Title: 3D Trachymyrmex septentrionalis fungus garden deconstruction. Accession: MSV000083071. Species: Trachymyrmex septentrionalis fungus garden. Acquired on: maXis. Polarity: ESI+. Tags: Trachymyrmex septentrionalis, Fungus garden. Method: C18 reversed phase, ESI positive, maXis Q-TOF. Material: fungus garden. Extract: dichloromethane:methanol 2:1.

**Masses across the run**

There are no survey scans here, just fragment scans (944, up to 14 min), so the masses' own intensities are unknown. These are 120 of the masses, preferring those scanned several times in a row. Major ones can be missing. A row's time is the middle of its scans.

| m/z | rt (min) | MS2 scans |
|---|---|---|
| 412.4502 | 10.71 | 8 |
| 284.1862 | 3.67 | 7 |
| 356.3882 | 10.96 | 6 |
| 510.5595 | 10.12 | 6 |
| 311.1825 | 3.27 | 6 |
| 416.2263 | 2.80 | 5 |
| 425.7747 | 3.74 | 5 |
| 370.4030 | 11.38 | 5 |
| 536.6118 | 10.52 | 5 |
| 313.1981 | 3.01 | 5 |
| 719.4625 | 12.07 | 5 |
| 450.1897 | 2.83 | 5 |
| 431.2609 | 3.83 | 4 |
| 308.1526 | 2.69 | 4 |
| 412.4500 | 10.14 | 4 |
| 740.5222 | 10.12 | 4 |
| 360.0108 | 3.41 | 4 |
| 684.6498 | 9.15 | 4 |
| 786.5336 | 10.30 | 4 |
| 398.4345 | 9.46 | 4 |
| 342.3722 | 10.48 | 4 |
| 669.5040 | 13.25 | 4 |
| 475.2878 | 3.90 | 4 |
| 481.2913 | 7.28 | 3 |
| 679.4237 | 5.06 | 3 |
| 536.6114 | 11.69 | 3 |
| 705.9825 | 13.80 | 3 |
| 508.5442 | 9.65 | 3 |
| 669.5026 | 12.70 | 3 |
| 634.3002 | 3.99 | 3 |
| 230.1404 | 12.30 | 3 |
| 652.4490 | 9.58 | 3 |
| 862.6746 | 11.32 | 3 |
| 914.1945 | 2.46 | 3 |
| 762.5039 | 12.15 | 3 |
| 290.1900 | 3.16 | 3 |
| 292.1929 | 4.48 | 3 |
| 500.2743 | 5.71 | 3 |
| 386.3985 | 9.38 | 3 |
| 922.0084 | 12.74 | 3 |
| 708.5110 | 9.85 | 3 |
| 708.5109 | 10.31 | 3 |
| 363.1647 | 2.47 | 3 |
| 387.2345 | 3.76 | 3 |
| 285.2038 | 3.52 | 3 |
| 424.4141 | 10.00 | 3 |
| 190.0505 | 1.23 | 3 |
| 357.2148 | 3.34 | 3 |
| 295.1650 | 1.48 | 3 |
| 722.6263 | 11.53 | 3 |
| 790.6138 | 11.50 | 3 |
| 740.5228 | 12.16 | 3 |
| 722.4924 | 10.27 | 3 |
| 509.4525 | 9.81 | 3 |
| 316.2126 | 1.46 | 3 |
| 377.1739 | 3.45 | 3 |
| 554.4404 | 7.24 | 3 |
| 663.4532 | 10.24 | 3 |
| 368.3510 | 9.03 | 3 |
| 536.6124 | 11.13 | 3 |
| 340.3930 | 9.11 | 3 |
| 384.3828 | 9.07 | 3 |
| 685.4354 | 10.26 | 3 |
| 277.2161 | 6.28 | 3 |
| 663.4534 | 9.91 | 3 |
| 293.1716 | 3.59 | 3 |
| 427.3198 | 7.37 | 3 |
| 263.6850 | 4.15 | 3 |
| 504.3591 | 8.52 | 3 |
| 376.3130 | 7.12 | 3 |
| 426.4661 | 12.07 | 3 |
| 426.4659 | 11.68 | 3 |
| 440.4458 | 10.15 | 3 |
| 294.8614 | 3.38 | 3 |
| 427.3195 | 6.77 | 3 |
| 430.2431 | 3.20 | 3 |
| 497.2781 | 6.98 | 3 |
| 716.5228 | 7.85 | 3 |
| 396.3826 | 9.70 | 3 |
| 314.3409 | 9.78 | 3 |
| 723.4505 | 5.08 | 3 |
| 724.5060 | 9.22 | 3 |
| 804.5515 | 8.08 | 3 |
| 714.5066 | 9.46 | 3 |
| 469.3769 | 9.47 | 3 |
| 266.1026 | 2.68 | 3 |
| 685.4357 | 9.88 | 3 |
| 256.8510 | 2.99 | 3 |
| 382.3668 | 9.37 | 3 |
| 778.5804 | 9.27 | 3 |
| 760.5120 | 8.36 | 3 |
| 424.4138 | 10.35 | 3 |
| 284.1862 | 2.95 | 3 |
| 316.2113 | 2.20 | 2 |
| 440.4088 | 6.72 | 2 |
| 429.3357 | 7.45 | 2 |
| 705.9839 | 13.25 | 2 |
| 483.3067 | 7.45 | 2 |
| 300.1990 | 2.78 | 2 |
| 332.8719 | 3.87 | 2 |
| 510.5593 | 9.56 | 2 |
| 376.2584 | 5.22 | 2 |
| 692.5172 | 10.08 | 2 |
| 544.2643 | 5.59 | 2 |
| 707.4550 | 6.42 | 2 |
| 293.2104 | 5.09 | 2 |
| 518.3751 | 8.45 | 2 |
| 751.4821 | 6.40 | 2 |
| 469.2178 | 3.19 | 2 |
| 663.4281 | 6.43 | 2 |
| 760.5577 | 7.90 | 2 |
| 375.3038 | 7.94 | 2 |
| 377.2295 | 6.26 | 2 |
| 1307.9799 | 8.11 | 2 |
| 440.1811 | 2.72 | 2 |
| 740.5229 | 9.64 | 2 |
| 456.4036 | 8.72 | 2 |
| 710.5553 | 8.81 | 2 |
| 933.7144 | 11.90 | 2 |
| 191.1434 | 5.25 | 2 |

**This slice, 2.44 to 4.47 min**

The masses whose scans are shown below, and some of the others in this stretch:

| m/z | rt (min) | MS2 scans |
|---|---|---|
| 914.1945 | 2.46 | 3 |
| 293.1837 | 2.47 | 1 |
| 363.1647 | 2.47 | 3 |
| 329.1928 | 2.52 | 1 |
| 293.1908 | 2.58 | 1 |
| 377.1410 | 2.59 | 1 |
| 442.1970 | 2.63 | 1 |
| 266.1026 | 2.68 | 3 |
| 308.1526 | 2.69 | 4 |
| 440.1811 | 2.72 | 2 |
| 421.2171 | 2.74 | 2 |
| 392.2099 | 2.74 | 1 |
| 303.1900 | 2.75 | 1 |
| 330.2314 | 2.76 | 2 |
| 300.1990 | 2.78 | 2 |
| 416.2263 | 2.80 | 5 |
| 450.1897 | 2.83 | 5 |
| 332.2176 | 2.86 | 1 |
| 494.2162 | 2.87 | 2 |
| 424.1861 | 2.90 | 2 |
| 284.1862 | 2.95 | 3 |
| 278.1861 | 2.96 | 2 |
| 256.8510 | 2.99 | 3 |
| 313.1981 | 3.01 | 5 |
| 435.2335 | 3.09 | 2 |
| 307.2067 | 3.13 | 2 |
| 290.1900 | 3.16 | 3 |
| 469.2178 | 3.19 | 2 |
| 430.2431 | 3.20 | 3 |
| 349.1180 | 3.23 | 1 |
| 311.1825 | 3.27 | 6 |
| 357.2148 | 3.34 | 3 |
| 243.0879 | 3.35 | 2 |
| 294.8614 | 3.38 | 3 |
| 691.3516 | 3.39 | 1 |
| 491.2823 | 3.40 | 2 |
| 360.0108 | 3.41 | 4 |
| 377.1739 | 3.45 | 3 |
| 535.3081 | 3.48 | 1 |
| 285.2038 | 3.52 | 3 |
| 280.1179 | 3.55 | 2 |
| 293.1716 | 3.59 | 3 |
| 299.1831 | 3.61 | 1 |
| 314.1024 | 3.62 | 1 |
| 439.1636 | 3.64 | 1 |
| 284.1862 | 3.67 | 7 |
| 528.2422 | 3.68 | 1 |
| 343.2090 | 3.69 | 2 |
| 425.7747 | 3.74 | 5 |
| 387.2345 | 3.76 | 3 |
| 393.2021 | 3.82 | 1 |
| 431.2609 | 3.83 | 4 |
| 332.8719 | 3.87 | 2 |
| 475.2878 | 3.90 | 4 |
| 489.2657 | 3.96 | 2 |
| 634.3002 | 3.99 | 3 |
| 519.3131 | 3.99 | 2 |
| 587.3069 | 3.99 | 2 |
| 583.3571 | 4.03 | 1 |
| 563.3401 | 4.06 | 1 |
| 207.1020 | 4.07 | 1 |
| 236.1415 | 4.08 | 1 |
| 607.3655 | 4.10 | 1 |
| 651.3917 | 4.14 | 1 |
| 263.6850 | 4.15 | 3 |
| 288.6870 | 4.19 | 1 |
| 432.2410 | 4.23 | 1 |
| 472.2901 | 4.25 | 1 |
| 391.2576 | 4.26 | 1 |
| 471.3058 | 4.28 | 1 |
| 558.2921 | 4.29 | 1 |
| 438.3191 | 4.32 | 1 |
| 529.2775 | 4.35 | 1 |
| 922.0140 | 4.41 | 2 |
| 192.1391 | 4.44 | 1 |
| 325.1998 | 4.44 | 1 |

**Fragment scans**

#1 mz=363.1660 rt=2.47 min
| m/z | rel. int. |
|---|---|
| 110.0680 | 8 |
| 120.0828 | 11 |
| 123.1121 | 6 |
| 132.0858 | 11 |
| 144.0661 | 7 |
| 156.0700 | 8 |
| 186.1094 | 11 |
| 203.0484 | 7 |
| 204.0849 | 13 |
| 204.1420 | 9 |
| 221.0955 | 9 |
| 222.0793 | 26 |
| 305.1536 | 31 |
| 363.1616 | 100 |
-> Fragments with one fitting formula: 144.0661 C6H10NO3+.

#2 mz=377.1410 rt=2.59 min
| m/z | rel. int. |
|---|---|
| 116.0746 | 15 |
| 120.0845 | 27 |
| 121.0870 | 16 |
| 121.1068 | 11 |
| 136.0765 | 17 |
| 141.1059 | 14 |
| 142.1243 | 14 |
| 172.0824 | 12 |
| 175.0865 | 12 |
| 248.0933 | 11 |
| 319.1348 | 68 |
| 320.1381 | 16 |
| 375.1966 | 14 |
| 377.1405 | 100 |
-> Fragments with one fitting formula: 121.0870 C5H13O3+.

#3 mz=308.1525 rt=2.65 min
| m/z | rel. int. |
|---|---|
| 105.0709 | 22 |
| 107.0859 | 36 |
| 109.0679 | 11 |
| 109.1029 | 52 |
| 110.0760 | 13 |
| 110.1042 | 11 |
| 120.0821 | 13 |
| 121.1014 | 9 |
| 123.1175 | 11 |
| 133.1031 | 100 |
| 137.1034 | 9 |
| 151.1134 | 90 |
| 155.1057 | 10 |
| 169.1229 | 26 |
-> Fragments with one fitting formula: 151.1134 C10H15O+, 123.1175 C9H15+, 121.1014 C9H13+, 120.0821 C8H10N+, 107.0859 C8H11+, 105.0709 C8H9+.

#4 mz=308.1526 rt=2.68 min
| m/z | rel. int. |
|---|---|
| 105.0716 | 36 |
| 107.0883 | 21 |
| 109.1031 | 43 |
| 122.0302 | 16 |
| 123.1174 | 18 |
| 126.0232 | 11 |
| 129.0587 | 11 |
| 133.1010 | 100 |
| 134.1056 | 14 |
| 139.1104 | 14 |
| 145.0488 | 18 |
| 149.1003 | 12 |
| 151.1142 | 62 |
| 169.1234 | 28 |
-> Fragments with one fitting formula: 169.1234 C10H17O2+, 133.1010 C10H13+, 123.1174 C9H15+.

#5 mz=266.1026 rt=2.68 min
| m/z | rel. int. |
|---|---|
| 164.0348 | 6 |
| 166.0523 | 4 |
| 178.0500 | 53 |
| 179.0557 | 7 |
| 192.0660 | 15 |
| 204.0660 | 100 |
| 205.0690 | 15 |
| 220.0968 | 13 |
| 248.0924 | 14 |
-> [M+H]+ of C13H15NO5; best candidate, uncertain: Meyeroguilline A, O=C(O)CCCCN1Cc2c(O)cc(O)cc2C1=O. Confidence 0.67.
Annotated peaks:
- m/z 248.0924 C13H14NO4+ loss of H2O
- m/z 220.0968 C12H14NO3+ loss of CH2O2
- m/z 204.0660 C11H10NO3+ loss of C2H6O2
- m/z 192.0660 C10H10NO3+ loss of C3H6O2
- m/z 178.0500 C9H8NO3+ loss of C4H8O2
- m/z 164.0348 C8H6NO3+
Ranked candidates for C13H15NO5 [M+H]+:
- Meyeroguilline A, O=C(O)CCCCN1Cc2c(O)cc(O)cc2C1=O 0.67
- not listed 0.33

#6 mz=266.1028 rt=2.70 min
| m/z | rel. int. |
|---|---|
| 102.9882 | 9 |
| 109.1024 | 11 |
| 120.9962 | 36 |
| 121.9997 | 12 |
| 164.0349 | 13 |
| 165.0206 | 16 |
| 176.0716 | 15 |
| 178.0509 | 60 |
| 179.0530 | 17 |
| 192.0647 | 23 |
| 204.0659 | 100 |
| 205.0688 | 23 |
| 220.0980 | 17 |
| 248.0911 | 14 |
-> Tentative composition C13H16NO5+. Confidence 0.64.
Annotated peaks:
- m/z 248.0911 C13H14NO4+ loss of H2O
- m/z 220.0980 C12H14NO3+ loss of CH2O2
- m/z 204.0659 C11H10NO3+ loss of C2H6O2
- m/z 178.0509 C9H8NO3+ loss of C4H8O2
- m/z 176.0716 C10H10NO2+ loss of C3H6O3
- m/z 164.0349 C8H6NO3+
- m/z 109.1024 C8H13+
Ranked candidates for C13H15NO5 [M+H]+:
- Meyeroguilline A, O=C(O)CCCCN1Cc2c(O)cc(O)cc2C1=O 0.37
- not listed 0.63

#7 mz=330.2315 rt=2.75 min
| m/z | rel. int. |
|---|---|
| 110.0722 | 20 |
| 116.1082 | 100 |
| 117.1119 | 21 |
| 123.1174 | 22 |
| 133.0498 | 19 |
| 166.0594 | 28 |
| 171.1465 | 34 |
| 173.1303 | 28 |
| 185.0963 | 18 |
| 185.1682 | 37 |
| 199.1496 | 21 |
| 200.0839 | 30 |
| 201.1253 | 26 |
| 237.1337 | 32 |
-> Fragments with one fitting formula: 123.1174 C9H15+, 116.1082 C6H14NO+.

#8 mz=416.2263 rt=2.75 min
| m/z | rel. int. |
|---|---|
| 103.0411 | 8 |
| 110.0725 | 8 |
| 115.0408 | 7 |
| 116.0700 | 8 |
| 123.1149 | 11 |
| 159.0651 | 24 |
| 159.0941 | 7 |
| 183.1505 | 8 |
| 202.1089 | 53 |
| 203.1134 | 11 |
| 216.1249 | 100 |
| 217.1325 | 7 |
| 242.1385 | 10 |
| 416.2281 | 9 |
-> Likely formula C20H33NO8 ([M+H]+, ion C20H34NO8+). This scan alone may not settle the call. Confidence 0.92.
Annotated peaks:
- m/z 416.2281 C20H34NO8+ precursor
- m/z 242.1385 C12H20NO4+
- m/z 216.1249 C10H18NO4+
- m/z 202.1089 C9H16NO4+
- m/z 159.0651 C7H11O4+
- m/z 116.0700 C5H10NO2+
Ranked candidates for C20H33NO8 [M+H]+:
- COC(=O)CCC(=O)OCCN1C(C)(C)CC(OC(=O)CCC(=O)O)CC1(C)C (in silico) 0.16
- not listed 0.84

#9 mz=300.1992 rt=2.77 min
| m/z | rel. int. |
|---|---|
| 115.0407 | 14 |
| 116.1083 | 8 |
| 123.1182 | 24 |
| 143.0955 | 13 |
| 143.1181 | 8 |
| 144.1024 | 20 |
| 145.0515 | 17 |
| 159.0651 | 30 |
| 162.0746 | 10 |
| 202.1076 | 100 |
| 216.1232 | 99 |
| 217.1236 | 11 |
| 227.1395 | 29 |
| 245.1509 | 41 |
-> Fragments with one fitting formula: 123.1182 C9H15+, 116.1083 C6H14NO+.

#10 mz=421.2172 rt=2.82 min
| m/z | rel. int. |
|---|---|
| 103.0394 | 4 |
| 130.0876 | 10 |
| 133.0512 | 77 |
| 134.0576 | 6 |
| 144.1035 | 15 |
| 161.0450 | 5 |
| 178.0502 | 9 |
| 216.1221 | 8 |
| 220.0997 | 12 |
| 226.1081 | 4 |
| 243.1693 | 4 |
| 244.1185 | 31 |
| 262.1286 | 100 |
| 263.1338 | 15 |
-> Fragments with one fitting formula: 144.1035 C7H14NO2+, 130.0876 C6H12NO2+.

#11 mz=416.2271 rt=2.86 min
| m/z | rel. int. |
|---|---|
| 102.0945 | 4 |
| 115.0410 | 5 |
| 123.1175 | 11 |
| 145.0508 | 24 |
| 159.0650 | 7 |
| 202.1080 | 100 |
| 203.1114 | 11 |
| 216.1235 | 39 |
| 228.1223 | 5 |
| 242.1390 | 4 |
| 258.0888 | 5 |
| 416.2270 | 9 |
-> Likely formula C20H33NO8 ([M+H]+, ion C20H34NO8+). This scan alone may not settle the call. Confidence 0.92.
Annotated peaks:
- m/z 416.2270 C20H34NO8+ precursor
- m/z 242.1390 C12H20NO4+
- m/z 228.1223 C11H18NO4+
- m/z 216.1235 C10H18NO4+
- m/z 202.1080 C9H16NO4+
- m/z 159.0650 C7H11O4+
- m/z 145.0508 C6H9O4+
- m/z 123.1175 C9H15+
Ranked candidates for C20H33NO8 [M+H]+:
- COC(=O)CCC(=O)OCCN1C(C)(C)CC(OC(=O)CCC(=O)O)CC1(C)C (in silico) 0.16
- not listed 0.84

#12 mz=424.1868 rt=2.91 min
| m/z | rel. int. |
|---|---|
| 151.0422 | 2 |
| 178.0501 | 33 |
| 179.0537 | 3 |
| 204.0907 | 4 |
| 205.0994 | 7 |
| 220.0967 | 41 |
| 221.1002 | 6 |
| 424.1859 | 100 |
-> Likely formula C23H25N3O5 ([M+H]+, ion C23H26N3O5+). Confidence 0.80.
Annotated peaks:
- m/z 424.1859 C23H26N3O5+ precursor
- m/z 220.0967 C12H14NO3+
- m/z 178.0501 C9H8NO3+

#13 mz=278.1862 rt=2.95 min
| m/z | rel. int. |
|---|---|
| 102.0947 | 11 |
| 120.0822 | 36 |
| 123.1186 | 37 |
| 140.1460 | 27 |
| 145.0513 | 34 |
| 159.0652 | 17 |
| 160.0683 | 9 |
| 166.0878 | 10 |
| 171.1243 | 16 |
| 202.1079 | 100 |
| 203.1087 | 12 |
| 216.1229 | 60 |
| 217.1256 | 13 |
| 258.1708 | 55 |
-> Fragments with one fitting formula: 166.0878 C9H12NO2+, 120.0822 C8H10N+. Commonly read as 120.0822 (phenylalanine immonium), though other structures fit.

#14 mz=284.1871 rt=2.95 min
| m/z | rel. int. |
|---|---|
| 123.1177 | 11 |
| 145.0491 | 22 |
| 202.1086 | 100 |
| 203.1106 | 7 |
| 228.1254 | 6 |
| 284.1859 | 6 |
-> Fragments with one fitting formula: 123.1177 C9H15+. Tentative formulas, best first: C15H26NO4+ 0.21.

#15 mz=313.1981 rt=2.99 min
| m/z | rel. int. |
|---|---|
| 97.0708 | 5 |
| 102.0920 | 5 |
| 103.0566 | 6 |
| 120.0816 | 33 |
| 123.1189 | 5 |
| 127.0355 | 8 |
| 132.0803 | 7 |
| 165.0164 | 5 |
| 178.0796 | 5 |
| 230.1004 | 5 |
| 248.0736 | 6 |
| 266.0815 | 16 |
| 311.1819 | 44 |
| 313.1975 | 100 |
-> Fragments with one fitting formula: 102.0920 C5H12NO+.

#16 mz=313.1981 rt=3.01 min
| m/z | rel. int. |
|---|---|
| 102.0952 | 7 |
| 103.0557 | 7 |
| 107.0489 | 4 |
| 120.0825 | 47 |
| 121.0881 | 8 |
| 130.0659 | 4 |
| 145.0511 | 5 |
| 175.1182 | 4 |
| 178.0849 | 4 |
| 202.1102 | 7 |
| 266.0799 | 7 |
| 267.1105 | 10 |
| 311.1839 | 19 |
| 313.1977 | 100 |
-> Unassigned.

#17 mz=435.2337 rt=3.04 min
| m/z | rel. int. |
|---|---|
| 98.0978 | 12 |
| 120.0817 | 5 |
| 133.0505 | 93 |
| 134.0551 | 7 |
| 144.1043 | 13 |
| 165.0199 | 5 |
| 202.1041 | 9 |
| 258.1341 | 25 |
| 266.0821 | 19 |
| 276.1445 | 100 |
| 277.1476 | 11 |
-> Fragments with one fitting formula: 120.0817 C8H10N+, 98.0978 C6H12N+.

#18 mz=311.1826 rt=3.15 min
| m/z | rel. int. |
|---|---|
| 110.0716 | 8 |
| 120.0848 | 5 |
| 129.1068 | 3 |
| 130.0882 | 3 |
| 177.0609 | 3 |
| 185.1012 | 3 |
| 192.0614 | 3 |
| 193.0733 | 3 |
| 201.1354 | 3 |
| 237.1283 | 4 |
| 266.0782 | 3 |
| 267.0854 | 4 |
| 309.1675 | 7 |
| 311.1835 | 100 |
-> No annotation.

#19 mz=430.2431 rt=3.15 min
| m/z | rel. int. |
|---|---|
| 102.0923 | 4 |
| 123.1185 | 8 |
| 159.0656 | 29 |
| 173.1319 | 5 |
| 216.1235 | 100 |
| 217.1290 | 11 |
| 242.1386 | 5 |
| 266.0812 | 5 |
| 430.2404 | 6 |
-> Likely COC(=O)CCC(=O)OCCN1C(C)(C)CC(OC(=O)CCC(=O)OC)CC1(C)C (C21H35NO8, [M+H]+). Confidence 0.76. Class: Carboxylic acids and derivatives.
Annotated peaks:
- m/z 430.2404 C21H36NO8+ precursor
- m/z 242.1386 C12H20NO4+
- m/z 216.1235 C10H18NO4+
- m/z 159.0656 C7H11O4+ (piece *CCOC(=O)CCC(=O)OC)
- m/z 102.0923 C5H12NO+
Ranked candidates for C21H35NO8 [M+H]+:
- COC(=O)CCC(=O)OCCN1C(C)(C)CC(OC(=O)CCC(=O)OC)CC1(C)C 0.76
- not listed 0.24

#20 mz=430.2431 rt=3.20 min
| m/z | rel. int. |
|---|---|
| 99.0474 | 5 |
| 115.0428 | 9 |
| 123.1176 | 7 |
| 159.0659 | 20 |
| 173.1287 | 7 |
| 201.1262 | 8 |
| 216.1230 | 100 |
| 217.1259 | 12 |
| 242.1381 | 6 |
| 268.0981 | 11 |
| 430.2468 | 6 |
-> Likely COC(=O)CCC(=O)OCCN1C(C)(C)CC(OC(=O)CCC(=O)OC)CC1(C)C (C21H35NO8, [M+H]+). Confidence 0.75.
Annotated peaks:
- m/z 430.2468 C21H36NO8+ precursor
- m/z 242.1381 C12H20NO4+
- m/z 216.1230 C10H18NO4+
- m/z 159.0659 C7H11O4+ (piece *CCOC(=O)CCC(=O)OC)
- m/z 123.1176 C9H15+
Ranked candidates for C21H35NO8 [M+H]+:
- COC(=O)CCC(=O)OCCN1C(C)(C)CC(OC(=O)CCC(=O)OC)CC1(C)C 0.75
- not listed 0.25

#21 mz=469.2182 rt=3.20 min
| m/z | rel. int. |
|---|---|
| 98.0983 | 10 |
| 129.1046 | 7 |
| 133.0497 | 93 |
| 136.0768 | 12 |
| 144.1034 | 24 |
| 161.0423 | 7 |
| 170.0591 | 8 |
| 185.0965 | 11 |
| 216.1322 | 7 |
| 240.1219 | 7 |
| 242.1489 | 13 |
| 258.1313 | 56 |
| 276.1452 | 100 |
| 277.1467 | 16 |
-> Fragments with one fitting formula: 144.1034 C7H14NO2+, 136.0768 C8H10NO+.

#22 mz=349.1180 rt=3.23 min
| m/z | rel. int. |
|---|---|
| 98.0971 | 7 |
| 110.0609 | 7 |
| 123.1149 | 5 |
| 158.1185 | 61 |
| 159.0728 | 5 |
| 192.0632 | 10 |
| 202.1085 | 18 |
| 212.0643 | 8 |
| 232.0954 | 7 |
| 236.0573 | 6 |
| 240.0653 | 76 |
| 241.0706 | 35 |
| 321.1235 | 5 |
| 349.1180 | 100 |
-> Tentative composition C20H17N2O4+.

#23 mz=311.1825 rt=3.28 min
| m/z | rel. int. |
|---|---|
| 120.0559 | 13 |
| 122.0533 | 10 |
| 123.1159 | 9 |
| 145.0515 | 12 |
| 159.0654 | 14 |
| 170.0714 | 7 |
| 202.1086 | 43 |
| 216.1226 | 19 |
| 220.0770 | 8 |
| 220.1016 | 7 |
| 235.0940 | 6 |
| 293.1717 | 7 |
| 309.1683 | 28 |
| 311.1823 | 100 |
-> Not annotated.

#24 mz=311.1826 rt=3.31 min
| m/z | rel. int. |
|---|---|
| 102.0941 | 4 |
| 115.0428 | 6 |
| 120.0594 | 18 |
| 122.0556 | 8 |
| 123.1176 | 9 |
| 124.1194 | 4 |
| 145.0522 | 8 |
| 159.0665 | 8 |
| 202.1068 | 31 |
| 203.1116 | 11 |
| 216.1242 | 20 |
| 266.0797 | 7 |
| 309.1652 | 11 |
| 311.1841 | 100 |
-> Fragments with one fitting formula: 123.1176 C9H15+.

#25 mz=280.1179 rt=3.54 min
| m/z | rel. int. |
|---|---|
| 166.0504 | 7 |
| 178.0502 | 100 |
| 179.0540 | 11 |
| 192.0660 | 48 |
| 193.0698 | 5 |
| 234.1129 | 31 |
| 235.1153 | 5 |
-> Likely formula C14H17NO5 ([M+H]+, ion C14H18NO5+). Confidence 1.00. Class: Carboxylic acids and derivatives.
Annotated peaks:
- m/z 234.1129 C13H16NO3+ loss of CH2O2
- m/z 192.0660 C10H10NO3+ loss of C4H8O2
- m/z 178.0502 C9H8NO3+
- m/z 166.0504 C8H8NO3+
Ranked candidates for C14H17NO5 [M+H]+:
- CC(C)CC(C(=O)O)N1Cc2c(O)cc(O)cc2C1=O (in silico) 0.22
- not listed 0.78

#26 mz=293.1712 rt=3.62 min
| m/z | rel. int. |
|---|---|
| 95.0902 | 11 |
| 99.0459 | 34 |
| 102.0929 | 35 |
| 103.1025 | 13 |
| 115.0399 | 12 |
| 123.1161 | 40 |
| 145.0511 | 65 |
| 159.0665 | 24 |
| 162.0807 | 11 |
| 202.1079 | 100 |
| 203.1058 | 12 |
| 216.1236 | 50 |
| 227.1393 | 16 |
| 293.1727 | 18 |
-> Precursor loses C3H9NO2 to 202.1079. Fragments with one fitting formula: 115.0399 C5H7O3+.

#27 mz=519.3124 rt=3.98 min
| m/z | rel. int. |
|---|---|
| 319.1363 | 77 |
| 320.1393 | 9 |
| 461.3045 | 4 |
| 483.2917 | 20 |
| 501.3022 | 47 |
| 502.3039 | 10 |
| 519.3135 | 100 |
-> Precursor loses H2O to 501.3022, 2 H2O to 483.2917.

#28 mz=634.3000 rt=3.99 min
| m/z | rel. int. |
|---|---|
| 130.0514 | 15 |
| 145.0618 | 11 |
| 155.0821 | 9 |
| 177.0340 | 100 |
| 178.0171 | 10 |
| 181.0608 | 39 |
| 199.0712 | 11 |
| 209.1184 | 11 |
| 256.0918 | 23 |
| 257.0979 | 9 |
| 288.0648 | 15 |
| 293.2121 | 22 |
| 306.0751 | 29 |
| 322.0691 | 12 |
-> Tentative composition C28H48N3O11S+. Confidence 0.81.
Annotated peaks:
- m/z 293.2121 C18H29O3+
- m/z 256.0918 C14H14N3S+
- m/z 209.1184 C12H17O3+
- m/z 199.0712 C8H11N2O4+
- m/z 181.0608 C8H9N2O3+
- m/z 178.0171 C5H8NO4S+
- m/z 155.0821 C7H11N2O2+
- m/z 145.0618 C5H9N2O3+
- m/z 130.0514 C5H8NO3+

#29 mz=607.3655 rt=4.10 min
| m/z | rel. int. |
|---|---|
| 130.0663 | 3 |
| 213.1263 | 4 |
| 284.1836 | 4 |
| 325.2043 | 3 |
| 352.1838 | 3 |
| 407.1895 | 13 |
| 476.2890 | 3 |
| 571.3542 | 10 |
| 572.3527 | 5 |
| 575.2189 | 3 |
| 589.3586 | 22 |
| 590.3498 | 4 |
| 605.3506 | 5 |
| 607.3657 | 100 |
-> Precursor loses H2O to 589.3586. Fragments with one fitting formula: 130.0663 C9H8N+.

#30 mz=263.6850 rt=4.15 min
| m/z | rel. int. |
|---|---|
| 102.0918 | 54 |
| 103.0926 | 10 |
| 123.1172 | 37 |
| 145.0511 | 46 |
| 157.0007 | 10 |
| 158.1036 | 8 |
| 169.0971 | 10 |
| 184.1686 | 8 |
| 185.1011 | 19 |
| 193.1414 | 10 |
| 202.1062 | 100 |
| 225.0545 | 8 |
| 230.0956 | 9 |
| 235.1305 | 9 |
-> Unassigned.

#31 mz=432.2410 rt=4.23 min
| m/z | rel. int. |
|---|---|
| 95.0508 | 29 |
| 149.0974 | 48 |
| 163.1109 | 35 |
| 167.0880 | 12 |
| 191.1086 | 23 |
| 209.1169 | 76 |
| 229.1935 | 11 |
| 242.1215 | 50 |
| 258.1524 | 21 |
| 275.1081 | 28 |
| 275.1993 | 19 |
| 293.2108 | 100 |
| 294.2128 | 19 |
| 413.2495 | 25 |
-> Fragments with one fitting formula: 149.0974 C10H13O+.

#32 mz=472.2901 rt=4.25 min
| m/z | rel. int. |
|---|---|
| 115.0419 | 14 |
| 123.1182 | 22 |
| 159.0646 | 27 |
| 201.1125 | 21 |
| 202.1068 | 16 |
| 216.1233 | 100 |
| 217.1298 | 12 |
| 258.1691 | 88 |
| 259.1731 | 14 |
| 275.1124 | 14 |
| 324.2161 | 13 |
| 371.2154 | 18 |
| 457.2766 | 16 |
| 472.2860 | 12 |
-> Fragments with one fitting formula: 123.1182 C9H15+.

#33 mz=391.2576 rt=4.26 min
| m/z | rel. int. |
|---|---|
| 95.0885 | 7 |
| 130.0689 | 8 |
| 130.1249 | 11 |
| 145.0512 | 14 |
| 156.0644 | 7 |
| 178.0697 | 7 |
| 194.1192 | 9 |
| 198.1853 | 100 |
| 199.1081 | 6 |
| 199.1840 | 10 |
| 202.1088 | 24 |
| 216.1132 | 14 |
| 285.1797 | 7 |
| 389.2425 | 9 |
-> No annotation.

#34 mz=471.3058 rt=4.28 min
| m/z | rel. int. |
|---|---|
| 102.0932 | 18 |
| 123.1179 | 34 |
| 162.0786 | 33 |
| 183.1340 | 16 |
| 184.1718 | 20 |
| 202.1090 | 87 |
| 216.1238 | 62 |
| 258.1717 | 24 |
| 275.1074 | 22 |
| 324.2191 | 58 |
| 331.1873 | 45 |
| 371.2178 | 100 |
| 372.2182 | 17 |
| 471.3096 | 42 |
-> Fragments with one fitting formula: 123.1179 C9H15+. Tentative formulas, best first: C24H43N2O7+ 0.17.

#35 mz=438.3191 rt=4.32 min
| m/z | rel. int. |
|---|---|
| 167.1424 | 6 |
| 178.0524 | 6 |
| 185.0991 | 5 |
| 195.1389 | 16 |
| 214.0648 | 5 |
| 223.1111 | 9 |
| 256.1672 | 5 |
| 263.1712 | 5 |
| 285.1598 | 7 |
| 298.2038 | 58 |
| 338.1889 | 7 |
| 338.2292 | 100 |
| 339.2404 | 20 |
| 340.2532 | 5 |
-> Tentative composition C23H45NNaO5+. Confidence 0.57.
Annotated peaks:
- m/z 338.2292 C17H33NNaO4+
- m/z 298.2038 C16H28NO4+
- m/z 195.1389 C12H19O2+
- m/z 167.1424 C9H20NaO+

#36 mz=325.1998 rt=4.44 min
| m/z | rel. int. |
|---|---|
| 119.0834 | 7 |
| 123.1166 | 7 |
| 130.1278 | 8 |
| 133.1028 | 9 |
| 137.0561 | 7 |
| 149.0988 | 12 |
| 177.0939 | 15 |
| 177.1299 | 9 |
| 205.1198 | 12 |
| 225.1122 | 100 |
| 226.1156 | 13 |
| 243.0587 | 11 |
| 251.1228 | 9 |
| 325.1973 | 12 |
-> Tentative composition C18H29O5+. The call may need more than this one scan. Confidence 0.69.
Annotated peaks:
- m/z 225.1122 C12H17O4+
- m/z 123.1166 C9H15+

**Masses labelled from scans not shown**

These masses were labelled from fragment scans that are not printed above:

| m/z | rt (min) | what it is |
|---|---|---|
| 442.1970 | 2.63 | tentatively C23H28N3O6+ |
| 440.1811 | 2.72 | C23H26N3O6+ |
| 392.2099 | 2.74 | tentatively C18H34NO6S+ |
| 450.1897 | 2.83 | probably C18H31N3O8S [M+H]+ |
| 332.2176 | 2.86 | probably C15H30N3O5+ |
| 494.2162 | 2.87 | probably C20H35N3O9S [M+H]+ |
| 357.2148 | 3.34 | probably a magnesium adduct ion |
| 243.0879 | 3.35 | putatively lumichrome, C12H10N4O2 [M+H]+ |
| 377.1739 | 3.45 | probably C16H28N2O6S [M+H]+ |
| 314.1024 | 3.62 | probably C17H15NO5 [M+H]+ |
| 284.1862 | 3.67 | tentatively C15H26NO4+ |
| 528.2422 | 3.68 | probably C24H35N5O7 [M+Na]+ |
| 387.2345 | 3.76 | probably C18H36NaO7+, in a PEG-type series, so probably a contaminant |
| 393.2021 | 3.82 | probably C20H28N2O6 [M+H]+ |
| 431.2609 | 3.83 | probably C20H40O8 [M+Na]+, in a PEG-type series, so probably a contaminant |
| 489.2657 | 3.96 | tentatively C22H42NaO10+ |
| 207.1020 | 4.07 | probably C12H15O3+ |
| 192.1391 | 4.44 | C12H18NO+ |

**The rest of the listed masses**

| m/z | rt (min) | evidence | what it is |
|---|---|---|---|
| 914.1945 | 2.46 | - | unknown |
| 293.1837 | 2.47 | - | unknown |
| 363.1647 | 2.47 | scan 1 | unknown |
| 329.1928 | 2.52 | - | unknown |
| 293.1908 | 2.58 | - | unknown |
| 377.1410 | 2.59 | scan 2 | unknown |
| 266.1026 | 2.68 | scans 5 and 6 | tentatively Meyeroguilline A, C13H15NO5 [M+H]+ |
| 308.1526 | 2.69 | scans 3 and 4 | unknown |
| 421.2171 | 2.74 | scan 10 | unknown |
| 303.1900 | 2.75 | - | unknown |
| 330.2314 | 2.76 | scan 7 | unknown |
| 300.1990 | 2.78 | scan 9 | unknown |
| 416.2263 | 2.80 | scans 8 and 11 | probably C20H33NO8 [M+H]+ |
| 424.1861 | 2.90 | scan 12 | probably C23H25N3O5 [M+H]+ |
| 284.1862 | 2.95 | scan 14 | unknown |
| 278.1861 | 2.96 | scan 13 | unknown |
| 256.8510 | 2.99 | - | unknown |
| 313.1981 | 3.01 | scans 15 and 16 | unknown |
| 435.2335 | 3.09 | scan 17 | unknown |
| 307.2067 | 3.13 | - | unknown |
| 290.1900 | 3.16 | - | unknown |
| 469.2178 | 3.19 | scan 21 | unknown |
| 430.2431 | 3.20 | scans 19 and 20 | likely COC(=O)CCC(=O)OCCN1C(C)(C)CC(OC(=O)CCC(=O)OC)CC1(C)C, C21H35NO8 [M+H]+, usually a lab contaminant |
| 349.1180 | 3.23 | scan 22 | tentatively C20H17N2O4+ |
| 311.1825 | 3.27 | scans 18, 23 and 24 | unknown |
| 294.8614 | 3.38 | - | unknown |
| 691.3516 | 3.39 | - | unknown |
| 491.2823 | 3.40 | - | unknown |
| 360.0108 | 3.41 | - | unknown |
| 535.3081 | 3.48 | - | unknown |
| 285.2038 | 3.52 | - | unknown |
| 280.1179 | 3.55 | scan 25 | probably C14H17NO5 [M+H]+ |
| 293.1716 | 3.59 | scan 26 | unknown |
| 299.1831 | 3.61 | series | probably an ethoxylated polymer, one of a series 44.026 Da apart in neutral mass |
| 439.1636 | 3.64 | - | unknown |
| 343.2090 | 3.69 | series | probably an ethoxylated polymer, one of a series 44.026 Da apart in neutral mass |
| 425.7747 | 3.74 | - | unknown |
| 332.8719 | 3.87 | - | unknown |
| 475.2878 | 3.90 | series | probably an ethoxylated polymer, one of a series 44.026 Da apart in neutral mass |
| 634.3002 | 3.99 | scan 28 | tentatively C28H48N3O11S+ |
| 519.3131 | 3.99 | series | probably an ethoxylated polymer, one of a series 44.026 Da apart in neutral mass |
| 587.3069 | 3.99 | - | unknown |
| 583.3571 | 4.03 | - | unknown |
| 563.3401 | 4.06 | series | probably an ethoxylated polymer, one of a series 44.026 Da apart in neutral mass |
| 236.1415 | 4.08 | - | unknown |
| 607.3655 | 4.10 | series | probably an ethoxylated polymer, one of a series 44.026 Da apart in neutral mass |
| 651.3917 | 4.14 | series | probably an ethoxylated polymer, one of a series 44.026 Da apart in neutral mass |
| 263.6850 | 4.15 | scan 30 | unknown |
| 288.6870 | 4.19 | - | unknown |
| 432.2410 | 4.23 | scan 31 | unknown |
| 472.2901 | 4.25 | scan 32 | unknown |
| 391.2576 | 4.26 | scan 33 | unknown |
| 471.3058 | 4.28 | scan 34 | unknown |
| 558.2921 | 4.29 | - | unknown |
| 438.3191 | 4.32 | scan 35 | tentatively C23H45NNaO5+ |
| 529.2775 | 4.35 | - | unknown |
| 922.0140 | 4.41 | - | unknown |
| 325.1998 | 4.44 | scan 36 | tentatively C18H29O5+ |